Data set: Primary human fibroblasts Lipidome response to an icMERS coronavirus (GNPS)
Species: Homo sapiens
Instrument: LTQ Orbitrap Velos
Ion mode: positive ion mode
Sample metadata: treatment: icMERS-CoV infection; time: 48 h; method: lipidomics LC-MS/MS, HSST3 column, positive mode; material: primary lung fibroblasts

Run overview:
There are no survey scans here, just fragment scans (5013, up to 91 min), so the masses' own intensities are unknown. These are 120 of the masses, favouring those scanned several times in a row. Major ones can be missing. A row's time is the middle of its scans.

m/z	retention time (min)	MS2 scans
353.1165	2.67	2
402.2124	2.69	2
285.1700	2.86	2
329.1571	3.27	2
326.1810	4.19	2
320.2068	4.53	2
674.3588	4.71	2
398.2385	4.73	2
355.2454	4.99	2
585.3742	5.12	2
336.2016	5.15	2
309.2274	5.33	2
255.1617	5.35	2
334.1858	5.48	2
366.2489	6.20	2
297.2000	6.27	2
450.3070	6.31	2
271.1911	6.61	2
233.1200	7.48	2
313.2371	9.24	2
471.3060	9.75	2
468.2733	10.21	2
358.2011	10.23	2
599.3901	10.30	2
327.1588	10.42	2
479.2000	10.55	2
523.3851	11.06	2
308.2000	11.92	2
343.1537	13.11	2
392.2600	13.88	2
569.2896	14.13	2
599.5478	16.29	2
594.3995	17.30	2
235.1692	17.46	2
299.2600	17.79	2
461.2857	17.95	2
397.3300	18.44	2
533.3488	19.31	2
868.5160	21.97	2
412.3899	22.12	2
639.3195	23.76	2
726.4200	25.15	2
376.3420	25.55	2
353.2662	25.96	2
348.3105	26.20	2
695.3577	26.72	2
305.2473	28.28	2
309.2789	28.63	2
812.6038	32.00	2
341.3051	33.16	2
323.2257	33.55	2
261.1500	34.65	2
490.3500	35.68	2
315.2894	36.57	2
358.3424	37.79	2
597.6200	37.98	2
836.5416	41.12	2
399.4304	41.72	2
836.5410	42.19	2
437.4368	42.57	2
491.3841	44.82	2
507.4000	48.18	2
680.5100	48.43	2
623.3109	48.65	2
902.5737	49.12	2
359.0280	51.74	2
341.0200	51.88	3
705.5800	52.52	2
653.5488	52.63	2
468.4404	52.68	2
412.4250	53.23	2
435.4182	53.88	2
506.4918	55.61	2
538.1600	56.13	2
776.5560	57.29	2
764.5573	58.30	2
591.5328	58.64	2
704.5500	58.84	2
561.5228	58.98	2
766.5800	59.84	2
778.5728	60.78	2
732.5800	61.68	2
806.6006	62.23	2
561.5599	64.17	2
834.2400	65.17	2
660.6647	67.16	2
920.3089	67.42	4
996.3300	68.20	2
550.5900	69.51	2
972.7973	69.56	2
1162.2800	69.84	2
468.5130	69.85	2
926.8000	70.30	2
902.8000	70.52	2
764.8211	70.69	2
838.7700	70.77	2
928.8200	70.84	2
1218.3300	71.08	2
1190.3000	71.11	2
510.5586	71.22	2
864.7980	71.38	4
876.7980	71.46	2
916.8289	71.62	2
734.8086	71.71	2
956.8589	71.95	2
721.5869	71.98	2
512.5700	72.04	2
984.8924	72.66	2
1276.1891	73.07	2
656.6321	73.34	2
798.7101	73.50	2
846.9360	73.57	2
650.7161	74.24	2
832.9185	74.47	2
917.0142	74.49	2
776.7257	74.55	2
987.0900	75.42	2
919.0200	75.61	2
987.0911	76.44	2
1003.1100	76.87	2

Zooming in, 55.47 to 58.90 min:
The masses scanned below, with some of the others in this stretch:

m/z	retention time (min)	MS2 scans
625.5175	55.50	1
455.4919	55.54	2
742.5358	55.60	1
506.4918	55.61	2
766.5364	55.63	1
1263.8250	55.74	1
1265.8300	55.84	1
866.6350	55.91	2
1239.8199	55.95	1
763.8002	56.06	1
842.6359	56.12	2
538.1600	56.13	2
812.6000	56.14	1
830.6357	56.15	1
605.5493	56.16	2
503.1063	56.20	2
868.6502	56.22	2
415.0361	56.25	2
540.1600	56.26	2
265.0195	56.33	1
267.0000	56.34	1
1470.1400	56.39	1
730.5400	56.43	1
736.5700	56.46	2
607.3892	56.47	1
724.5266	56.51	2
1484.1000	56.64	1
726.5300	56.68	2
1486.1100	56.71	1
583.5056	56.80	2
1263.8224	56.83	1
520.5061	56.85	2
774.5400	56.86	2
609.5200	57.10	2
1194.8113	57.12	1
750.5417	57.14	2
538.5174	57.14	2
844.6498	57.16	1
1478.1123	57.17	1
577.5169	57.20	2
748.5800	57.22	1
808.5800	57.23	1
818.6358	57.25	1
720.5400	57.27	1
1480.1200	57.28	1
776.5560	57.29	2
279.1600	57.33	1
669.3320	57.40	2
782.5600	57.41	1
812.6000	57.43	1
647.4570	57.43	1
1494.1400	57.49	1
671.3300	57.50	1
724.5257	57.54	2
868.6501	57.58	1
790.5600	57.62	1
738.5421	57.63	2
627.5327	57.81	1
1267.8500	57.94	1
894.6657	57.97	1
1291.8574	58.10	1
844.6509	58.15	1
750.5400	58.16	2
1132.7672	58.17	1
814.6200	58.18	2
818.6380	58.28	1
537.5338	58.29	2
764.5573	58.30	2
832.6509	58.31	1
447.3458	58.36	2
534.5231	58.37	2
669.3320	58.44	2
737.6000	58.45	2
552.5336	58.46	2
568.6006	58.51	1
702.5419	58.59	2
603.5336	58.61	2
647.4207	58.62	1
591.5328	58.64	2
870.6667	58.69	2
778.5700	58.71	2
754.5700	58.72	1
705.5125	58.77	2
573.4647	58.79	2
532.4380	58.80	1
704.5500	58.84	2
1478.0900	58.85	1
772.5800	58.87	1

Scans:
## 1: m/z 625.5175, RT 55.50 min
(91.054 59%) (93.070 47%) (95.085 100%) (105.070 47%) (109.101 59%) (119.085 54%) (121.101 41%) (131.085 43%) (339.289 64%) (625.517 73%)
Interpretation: Ion C41H69O4+, likely [M+H-H2O]+ of C41H70O5; structure open. Likely class: Glycerolipids.
Assigned peaks:
91.054: C7H7+
93.070: C7H9+
95.085: C7H11+
105.070: C8H9+
109.101: C8H13+
119.085: C9H11+
121.101: C9H13+
131.085: C10H11+
339.289: C21H39O3+
625.517: C41H69O4+ precursor

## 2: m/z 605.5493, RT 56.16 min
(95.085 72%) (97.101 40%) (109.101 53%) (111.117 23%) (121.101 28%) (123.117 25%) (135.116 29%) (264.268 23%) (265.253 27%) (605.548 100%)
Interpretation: Ion C39H73O4+, likely [M+H-H2O]+ of C39H74O5; structure open. Likely class: Glycerolipids.
Assigned peaks:
95.085: C7H11+
97.101: C7H13+
109.101: C8H13+
111.117: C8H15+
121.101: C9H13+
123.117: C9H15+
135.116: C10H15+
265.253: C18H33O+
605.548: C39H73O4+ precursor

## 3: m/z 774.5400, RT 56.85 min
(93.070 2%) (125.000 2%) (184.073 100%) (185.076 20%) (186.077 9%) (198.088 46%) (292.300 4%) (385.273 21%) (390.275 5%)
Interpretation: The ion is C45H77NO7P+. Likely class: Glycerophospholipids.
Assigned peaks:
184.073: C5H15NO4P+
198.088: C6H17NO4P+
292.300: C20H38N+

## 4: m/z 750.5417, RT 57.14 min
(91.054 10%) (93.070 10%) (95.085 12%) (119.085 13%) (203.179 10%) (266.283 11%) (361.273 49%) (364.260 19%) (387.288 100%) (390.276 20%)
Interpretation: The ion is C43H77NO7P+. Likely class: Glycerophospholipids.
Assigned peaks:
91.054: C7H7+
93.070: C7H9+
95.085: C7H11+
119.085: C9H11+
203.179: C15H23+
266.283: C18H36N+
361.273: C23H37O3+
387.288: C25H39O3+

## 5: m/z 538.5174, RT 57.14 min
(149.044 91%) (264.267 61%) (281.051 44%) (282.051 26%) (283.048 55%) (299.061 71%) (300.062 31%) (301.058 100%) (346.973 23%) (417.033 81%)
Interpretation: Lipid: Cer 18:1;O2/16:0 (C34H67NO3, [M+H]+).
Assigned peaks:
264.267: C18H34N+

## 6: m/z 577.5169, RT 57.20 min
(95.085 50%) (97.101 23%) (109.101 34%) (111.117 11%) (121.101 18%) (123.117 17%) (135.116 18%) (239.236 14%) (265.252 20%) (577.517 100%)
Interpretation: The ion is C37H69O4+. Likely class: Glycerolipids.
Assigned peaks:
95.085: C7H11+
97.101: C7H13+
109.101: C8H13+
111.117: C8H15+
121.101: C9H13+
123.117: C9H15+
135.116: C10H15+
239.236: C16H31O+
265.252: C18H33O+
577.517: C37H69O4+ precursor

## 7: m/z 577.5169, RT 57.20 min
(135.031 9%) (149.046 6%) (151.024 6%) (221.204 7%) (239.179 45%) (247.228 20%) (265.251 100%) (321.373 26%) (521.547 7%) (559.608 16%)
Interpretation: Ion formula probably C37H69O4+.
Assigned peaks:
239.179: C18H23+
247.228: C14H31O3+
265.251: C18H33O+

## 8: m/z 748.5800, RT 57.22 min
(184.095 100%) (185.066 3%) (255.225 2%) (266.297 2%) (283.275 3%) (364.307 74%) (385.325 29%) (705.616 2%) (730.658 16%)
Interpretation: Ion formula probably C41H83NO8P+. A better scan would help confirm this.
Assigned peaks:
184.095: C9H14NO3+
364.307: C19H42NO5+

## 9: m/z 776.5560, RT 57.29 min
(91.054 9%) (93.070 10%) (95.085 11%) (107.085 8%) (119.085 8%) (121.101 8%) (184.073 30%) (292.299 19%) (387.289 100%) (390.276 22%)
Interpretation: The ion is C45H79NO7P+. Likely class: Glycerophospholipids.
Assigned peaks:
91.054: C7H7+
93.070: C7H9+
95.085: C7H11+
107.085: C8H11+
119.085: C9H11+
121.101: C9H13+
184.073: C5H15NO4P+
292.299: C20H38N+
387.289: C25H39O3+

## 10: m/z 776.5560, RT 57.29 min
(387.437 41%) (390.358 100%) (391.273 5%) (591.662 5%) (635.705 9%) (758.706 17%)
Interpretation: The ion is C45H79NO7P+. Likely class: Glycerophospholipids. A better scan would help confirm this.
Assigned peaks:
390.358: C22H48NO4+

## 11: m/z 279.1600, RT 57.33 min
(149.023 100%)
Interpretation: Ion C16H23O4+, likely [M+H]+ of C16H22O4; structure open. Likely class: Benzene and substituted derivatives.
Chance of each structure for C16H22O4 [M+H]+:
Diisobutyl phthalate, CC(C)COC(=O)c1ccccc1C(=O)OCC(C)C: 28%
other: 72%
Assigned peaks:
149.023: C8H5O3+

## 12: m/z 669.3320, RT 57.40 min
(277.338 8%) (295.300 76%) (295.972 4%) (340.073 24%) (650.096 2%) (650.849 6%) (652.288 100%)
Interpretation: Tentative formulas, best first: C30H53O16+, score 0.23.

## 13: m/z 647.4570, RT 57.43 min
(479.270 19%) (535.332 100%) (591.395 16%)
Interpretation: [M+H]+ of C42H63O3P; probably Irgafos 168, CC(C)(C)c1ccc(OP(Oc2ccc(C(C)(C)C)cc2C(C)(C)C)Oc2ccc(C(C)(C)C)cc2C(C)(C)C)c(C(C)(C)C)c1 or a near isomer. Likely class: Benzene and substituted derivatives.
Chance of each structure for C42H63O3P [M+H]+:
Irgafos 168, CC(C)(C)c1ccc(OP(Oc2ccc(C(C)(C)C)cc2C(C)(C)C)Oc2ccc(C(C)(C)C)cc2C(C)(C)C)c(C(C)(C)C)c1: 41%
other: 59%
Assigned peaks:
479.270: C30H40O3P+
535.332: C34H48O3P+
591.395: C38H56O3P+ (loss of C4H8)

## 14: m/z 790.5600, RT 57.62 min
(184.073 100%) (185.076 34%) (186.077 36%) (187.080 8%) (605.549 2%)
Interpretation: Ion formula probably C42H81NO10P+. A better scan would help confirm this.
Assigned peaks:
184.073: C5H15NO4P+
186.077: C8H12NO4+

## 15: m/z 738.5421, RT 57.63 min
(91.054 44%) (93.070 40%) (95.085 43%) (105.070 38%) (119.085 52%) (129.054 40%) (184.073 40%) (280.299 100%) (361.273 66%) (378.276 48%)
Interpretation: The ion is C42H77NO7P+. Likely class: Glycerophospholipids.
Assigned peaks:
91.054: C7H7+
93.070: C7H9+
95.085: C7H11+
105.070: C8H9+
119.085: C9H11+
129.054: C6H9O3+
184.073: C5H15NO4P+
280.299: C19H38N+
361.273: C23H37O3+

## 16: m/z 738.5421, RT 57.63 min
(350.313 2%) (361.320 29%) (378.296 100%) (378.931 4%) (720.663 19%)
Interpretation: The ion is C42H77NO7P+. A better scan would help confirm this.

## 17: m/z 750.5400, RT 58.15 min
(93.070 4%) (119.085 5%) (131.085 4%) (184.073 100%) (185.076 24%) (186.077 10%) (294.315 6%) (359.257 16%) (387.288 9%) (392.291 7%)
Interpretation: Ion formula probably C43H77NO7P+. Likely class: Glycerophospholipids.
Assigned peaks:
119.085: C9H11+
184.073: C5H15NO4P+
294.315: C20H40N+
359.257: C23H35O3+
387.288: C25H39O3+

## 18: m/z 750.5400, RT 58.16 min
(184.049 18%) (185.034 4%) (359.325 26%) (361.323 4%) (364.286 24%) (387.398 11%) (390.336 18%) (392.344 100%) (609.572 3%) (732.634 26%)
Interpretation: Ion formula probably C43H77NO7P+. Likely class: Glycerophospholipids. A better scan would help confirm this.
Assigned peaks:
364.286: C22H38NO3+
387.398: C28H51+
390.336: C25H44NO2+

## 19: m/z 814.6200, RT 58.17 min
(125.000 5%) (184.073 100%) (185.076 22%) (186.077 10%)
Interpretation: Likely the lipid PC 38:3 (C46H86NO8P, [M+H]+). What was isolated is the M+2 isotope of that ion.

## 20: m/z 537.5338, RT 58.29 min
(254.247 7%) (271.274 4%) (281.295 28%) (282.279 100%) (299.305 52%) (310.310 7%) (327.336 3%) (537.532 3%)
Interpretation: Ion C34H69N2O2+, likely [M+H]+ of C34H68N2O2; structure open. Likely class: Fatty Acyls.
Assigned peaks:
254.247: C16H32NO+
281.295: C18H37N2+
282.279: C18H36NO+
299.305: C18H39N2O+
310.310: C20H40NO+
537.532: C34H69N2O2+ precursor

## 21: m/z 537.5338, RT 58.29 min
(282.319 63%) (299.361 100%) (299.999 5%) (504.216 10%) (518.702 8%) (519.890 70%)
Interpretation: The ion is C34H69N2O2+. A better scan would help confirm this. Much of the strong signal is not assigned to this ion.

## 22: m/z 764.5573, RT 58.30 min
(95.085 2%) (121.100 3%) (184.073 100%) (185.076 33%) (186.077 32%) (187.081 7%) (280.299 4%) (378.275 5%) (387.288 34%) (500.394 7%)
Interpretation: [M+H]+ of PC O-36:6, C44H78NO7P (rule-based lipid annotation). Only the total of carbons and double bonds is known.
Assigned peaks:
184.073: C5H15NO4P+
387.288: C25H39O3+

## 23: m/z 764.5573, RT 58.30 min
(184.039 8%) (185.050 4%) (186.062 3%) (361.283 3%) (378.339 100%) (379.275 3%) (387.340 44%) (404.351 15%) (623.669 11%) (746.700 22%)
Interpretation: The ion is C44H79NO7P+. Likely class: Glycerophospholipids. A better scan would help confirm this.
Assigned peaks:
184.039: C11H6NO2+
378.339: C24H44NO2+
404.351: C26H46NO2+

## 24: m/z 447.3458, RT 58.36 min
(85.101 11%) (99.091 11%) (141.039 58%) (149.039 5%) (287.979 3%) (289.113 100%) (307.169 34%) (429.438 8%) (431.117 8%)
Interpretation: Ion formula probably C28H47O4+. A better scan would help confirm this. Much of the strong signal is not assigned to this ion.

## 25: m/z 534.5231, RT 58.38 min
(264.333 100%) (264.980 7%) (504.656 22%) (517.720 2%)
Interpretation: The ion is C35H68NO2+. A better scan would help confirm this. Much of the strong signal is not assigned to this ion.

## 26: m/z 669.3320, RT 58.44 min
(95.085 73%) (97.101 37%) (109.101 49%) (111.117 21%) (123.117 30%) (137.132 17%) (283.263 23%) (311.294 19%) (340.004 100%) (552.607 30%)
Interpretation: Small ions: 137.132 C10H17+, 123.117 C9H15+, 111.117 C8H15+, 109.101 C8H13+, 97.101 C7H13+, 95.085 C7H11+.

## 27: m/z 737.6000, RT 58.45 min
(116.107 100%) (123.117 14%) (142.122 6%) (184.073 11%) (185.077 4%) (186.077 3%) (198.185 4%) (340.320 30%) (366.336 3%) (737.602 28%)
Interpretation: Tentative formulas, best first: C43H81N2O7+, score 0.15. Small ions: 123.117 C9H15+.

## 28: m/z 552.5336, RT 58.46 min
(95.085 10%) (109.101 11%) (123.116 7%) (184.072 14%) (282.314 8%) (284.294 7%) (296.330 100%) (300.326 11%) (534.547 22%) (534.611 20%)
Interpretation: A weak lead: Cer 35:1;O2, C35H69NO3, [M+H]+.
Assigned peaks:
95.085: C7H11+
109.101: C8H13+
123.116: C9H15+
282.314: C19H40N+
284.294: C18H38NO+
296.330: C20H42N+
300.326: C19H42NO+

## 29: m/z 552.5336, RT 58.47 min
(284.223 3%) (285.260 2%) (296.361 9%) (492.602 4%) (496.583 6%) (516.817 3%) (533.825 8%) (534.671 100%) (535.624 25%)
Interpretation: Ion formula probably C35H70NO3+. A better scan would help confirm this.

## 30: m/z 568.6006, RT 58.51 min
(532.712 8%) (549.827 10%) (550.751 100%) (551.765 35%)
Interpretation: The ion is C37H78NO2+. A better scan would help confirm this.

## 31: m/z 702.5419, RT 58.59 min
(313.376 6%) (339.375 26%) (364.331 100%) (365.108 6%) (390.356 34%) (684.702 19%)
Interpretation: Ion formula probably C39H77NO7P+. Likely class: Glycerophospholipids.
Assigned peaks:
390.356: C22H48NO4+

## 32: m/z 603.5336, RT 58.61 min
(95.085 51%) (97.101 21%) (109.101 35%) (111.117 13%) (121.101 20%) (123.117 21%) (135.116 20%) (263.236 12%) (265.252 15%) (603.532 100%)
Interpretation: Ion C39H71O4+, likely [M+H-H2O]+ of C39H72O5; structure open. Likely class: Glycerolipids.
Assigned peaks:
95.085: C7H11+
97.101: C7H13+
109.101: C8H13+
111.117: C8H15+
121.101: C9H13+
123.117: C9H15+
135.116: C10H15+
263.236: C18H31O+
265.252: C18H33O+
603.532: C39H71O4+ precursor

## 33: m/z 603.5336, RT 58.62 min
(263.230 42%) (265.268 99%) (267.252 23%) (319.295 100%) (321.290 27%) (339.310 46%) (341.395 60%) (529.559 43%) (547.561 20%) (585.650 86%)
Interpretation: The ion is C39H71O4+. A better scan would help confirm this.

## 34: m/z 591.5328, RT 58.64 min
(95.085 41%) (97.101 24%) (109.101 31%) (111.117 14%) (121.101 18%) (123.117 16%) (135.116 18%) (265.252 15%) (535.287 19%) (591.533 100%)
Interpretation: Ion C38H71O4+, likely [M+H-H2O]+ of C38H72O5; structure open. Likely class: Glycerolipids.
Assigned peaks:
95.085: C7H11+
97.101: C7H13+
109.101: C8H13+
111.117: C8H15+
121.101: C9H13+
123.117: C9H15+
135.116: C10H15+
265.252: C18H33O+
591.533: C38H71O4+ precursor

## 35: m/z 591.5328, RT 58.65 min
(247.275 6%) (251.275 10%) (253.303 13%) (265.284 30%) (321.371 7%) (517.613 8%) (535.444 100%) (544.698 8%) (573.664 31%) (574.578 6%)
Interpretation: The ion is C38H71O4+. A better scan would help confirm this.

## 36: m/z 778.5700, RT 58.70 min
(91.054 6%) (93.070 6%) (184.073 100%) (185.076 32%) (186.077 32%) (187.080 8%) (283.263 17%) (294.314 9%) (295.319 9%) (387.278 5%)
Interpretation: Ion formula probably C45H81NO7P+. A better scan would help confirm this.
Assigned peaks:
91.054: C7H7+
93.070: C7H9+
184.073: C5H15NO4P+
283.263: C18H35O2+
294.314: C20H40N+

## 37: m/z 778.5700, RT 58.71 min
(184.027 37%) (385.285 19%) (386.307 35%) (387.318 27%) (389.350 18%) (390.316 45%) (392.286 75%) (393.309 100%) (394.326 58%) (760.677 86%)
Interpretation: Ion formula probably C45H81NO7P+. Likely class: Glycerophospholipids. A better scan would help confirm this.
Assigned peaks:
385.285: C22H42O3P+
386.307: C25H40NO2+
390.316: C28H40N+
393.309: C21H46O4P+

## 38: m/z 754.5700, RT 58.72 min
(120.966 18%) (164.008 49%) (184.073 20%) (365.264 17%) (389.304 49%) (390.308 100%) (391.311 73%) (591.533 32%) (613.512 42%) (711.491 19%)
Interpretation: Tentative formulas, best first: C41H82NNaO7P+, score 0.31.

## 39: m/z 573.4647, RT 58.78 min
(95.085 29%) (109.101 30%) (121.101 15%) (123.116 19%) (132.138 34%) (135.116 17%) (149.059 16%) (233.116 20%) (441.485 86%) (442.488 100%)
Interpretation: Small ions: 135.116 C10H15+, 132.138 C7H18NO+, 123.116 C9H15+, 121.101 C9H13+, 109.101 C8H13+, 95.085 C7H11+.

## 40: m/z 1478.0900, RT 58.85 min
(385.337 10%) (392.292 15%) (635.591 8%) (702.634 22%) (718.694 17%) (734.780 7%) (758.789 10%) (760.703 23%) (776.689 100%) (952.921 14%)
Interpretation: Ion formula probably C82H156N2NaO14P2+. Another ion of the same compound would help confirm this. Much of the strong signal is not assigned to this ion.

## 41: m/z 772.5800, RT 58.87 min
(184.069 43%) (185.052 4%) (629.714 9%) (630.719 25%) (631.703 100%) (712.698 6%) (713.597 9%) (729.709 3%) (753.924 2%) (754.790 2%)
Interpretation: Ion formula probably C43H83NO8P+. Much of the strong signal is not assigned to this ion.

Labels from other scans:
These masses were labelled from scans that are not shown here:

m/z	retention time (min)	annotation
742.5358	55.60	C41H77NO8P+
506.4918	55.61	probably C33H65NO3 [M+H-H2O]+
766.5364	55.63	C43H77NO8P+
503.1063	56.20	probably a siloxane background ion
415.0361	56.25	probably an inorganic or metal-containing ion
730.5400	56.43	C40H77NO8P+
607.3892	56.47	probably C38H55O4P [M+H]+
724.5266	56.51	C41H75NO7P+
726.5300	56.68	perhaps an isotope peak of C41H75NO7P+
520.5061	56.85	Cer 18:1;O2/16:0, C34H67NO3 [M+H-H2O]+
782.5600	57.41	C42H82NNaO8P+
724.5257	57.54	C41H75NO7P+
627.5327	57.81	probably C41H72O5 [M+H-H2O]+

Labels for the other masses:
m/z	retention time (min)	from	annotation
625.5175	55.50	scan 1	probably C41H70O5 [M+H-H2O]+
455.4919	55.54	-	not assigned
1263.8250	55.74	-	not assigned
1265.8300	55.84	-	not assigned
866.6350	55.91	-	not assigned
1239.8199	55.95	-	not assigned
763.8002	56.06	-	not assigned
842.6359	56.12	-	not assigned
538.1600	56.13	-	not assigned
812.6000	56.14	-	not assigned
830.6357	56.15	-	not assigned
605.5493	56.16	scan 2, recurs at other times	probably C39H74O5 [M+H-H2O]+ (perhaps background, or a peak's tail)
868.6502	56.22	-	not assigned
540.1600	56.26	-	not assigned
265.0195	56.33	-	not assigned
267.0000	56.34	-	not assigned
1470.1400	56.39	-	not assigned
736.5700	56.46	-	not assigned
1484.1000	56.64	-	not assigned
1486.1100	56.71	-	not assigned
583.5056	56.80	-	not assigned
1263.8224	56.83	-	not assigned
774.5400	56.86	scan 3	C45H77NO7P+
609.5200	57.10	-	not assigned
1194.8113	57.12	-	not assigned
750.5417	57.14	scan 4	C43H77NO7P+
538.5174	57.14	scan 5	Cer 18:1;O2/16:0, C34H67NO3 [M+H]+
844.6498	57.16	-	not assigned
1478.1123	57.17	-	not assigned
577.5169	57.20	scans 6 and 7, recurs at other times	C37H69O4+ (perhaps background, or a peak's tail)
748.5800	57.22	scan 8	tentatively C41H83NO8P+
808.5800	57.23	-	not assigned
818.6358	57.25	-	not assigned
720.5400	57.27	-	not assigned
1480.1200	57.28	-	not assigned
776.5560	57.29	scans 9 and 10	C45H79NO7P+
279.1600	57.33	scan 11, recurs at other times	probably C16H22O4 [M+H]+ (perhaps background, or a peak's tail)
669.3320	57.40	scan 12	not assigned
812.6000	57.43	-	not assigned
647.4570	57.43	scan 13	likely Irgafos 168 or an isomer, C42H63O3P [M+H]+, usually a lab contaminant
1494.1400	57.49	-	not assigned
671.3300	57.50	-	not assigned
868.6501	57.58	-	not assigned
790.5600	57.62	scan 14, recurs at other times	tentatively C42H81NO10P+ (perhaps background, or a peak's tail)
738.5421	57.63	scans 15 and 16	C42H77NO7P+
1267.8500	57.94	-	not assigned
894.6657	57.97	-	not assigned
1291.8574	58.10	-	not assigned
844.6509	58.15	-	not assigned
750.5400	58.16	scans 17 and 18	tentatively C43H77NO7P+
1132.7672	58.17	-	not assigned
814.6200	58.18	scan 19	perhaps an isotope peak of C46H87NO8P+
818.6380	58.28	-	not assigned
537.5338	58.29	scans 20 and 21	probably C34H68N2O2 [M+H]+
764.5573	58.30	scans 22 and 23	PC O-36:6, C44H78NO7P [M+H]+
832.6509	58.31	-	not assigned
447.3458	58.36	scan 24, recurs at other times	tentatively C28H47O4+ (the spectrum may be mixed) (perhaps background, or a peak's tail)
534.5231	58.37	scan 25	probably C35H68NO2+ (the spectrum may be mixed)
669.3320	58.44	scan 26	not assigned
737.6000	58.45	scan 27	not assigned
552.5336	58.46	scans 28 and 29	tentatively Cer 35:1;O2, C35H69NO3 [M+H]+
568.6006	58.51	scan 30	probably C37H78NO2+
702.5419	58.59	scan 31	tentatively C39H77NO7P+
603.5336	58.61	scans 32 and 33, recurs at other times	probably C39H72O5 [M+H-H2O]+ (perhaps background, or a peak's tail)
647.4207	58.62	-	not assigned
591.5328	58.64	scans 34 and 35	probably C38H72O5 [M+H-H2O]+
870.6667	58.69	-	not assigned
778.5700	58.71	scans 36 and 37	tentatively C45H81NO7P+
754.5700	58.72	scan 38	not assigned
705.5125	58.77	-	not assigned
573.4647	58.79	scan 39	not assigned
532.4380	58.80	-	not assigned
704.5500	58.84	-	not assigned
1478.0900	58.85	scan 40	tentatively C82H156N2NaO14P2+ (the spectrum may be mixed)
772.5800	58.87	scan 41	tentatively C43H83NO8P+ (the spectrum may be mixed)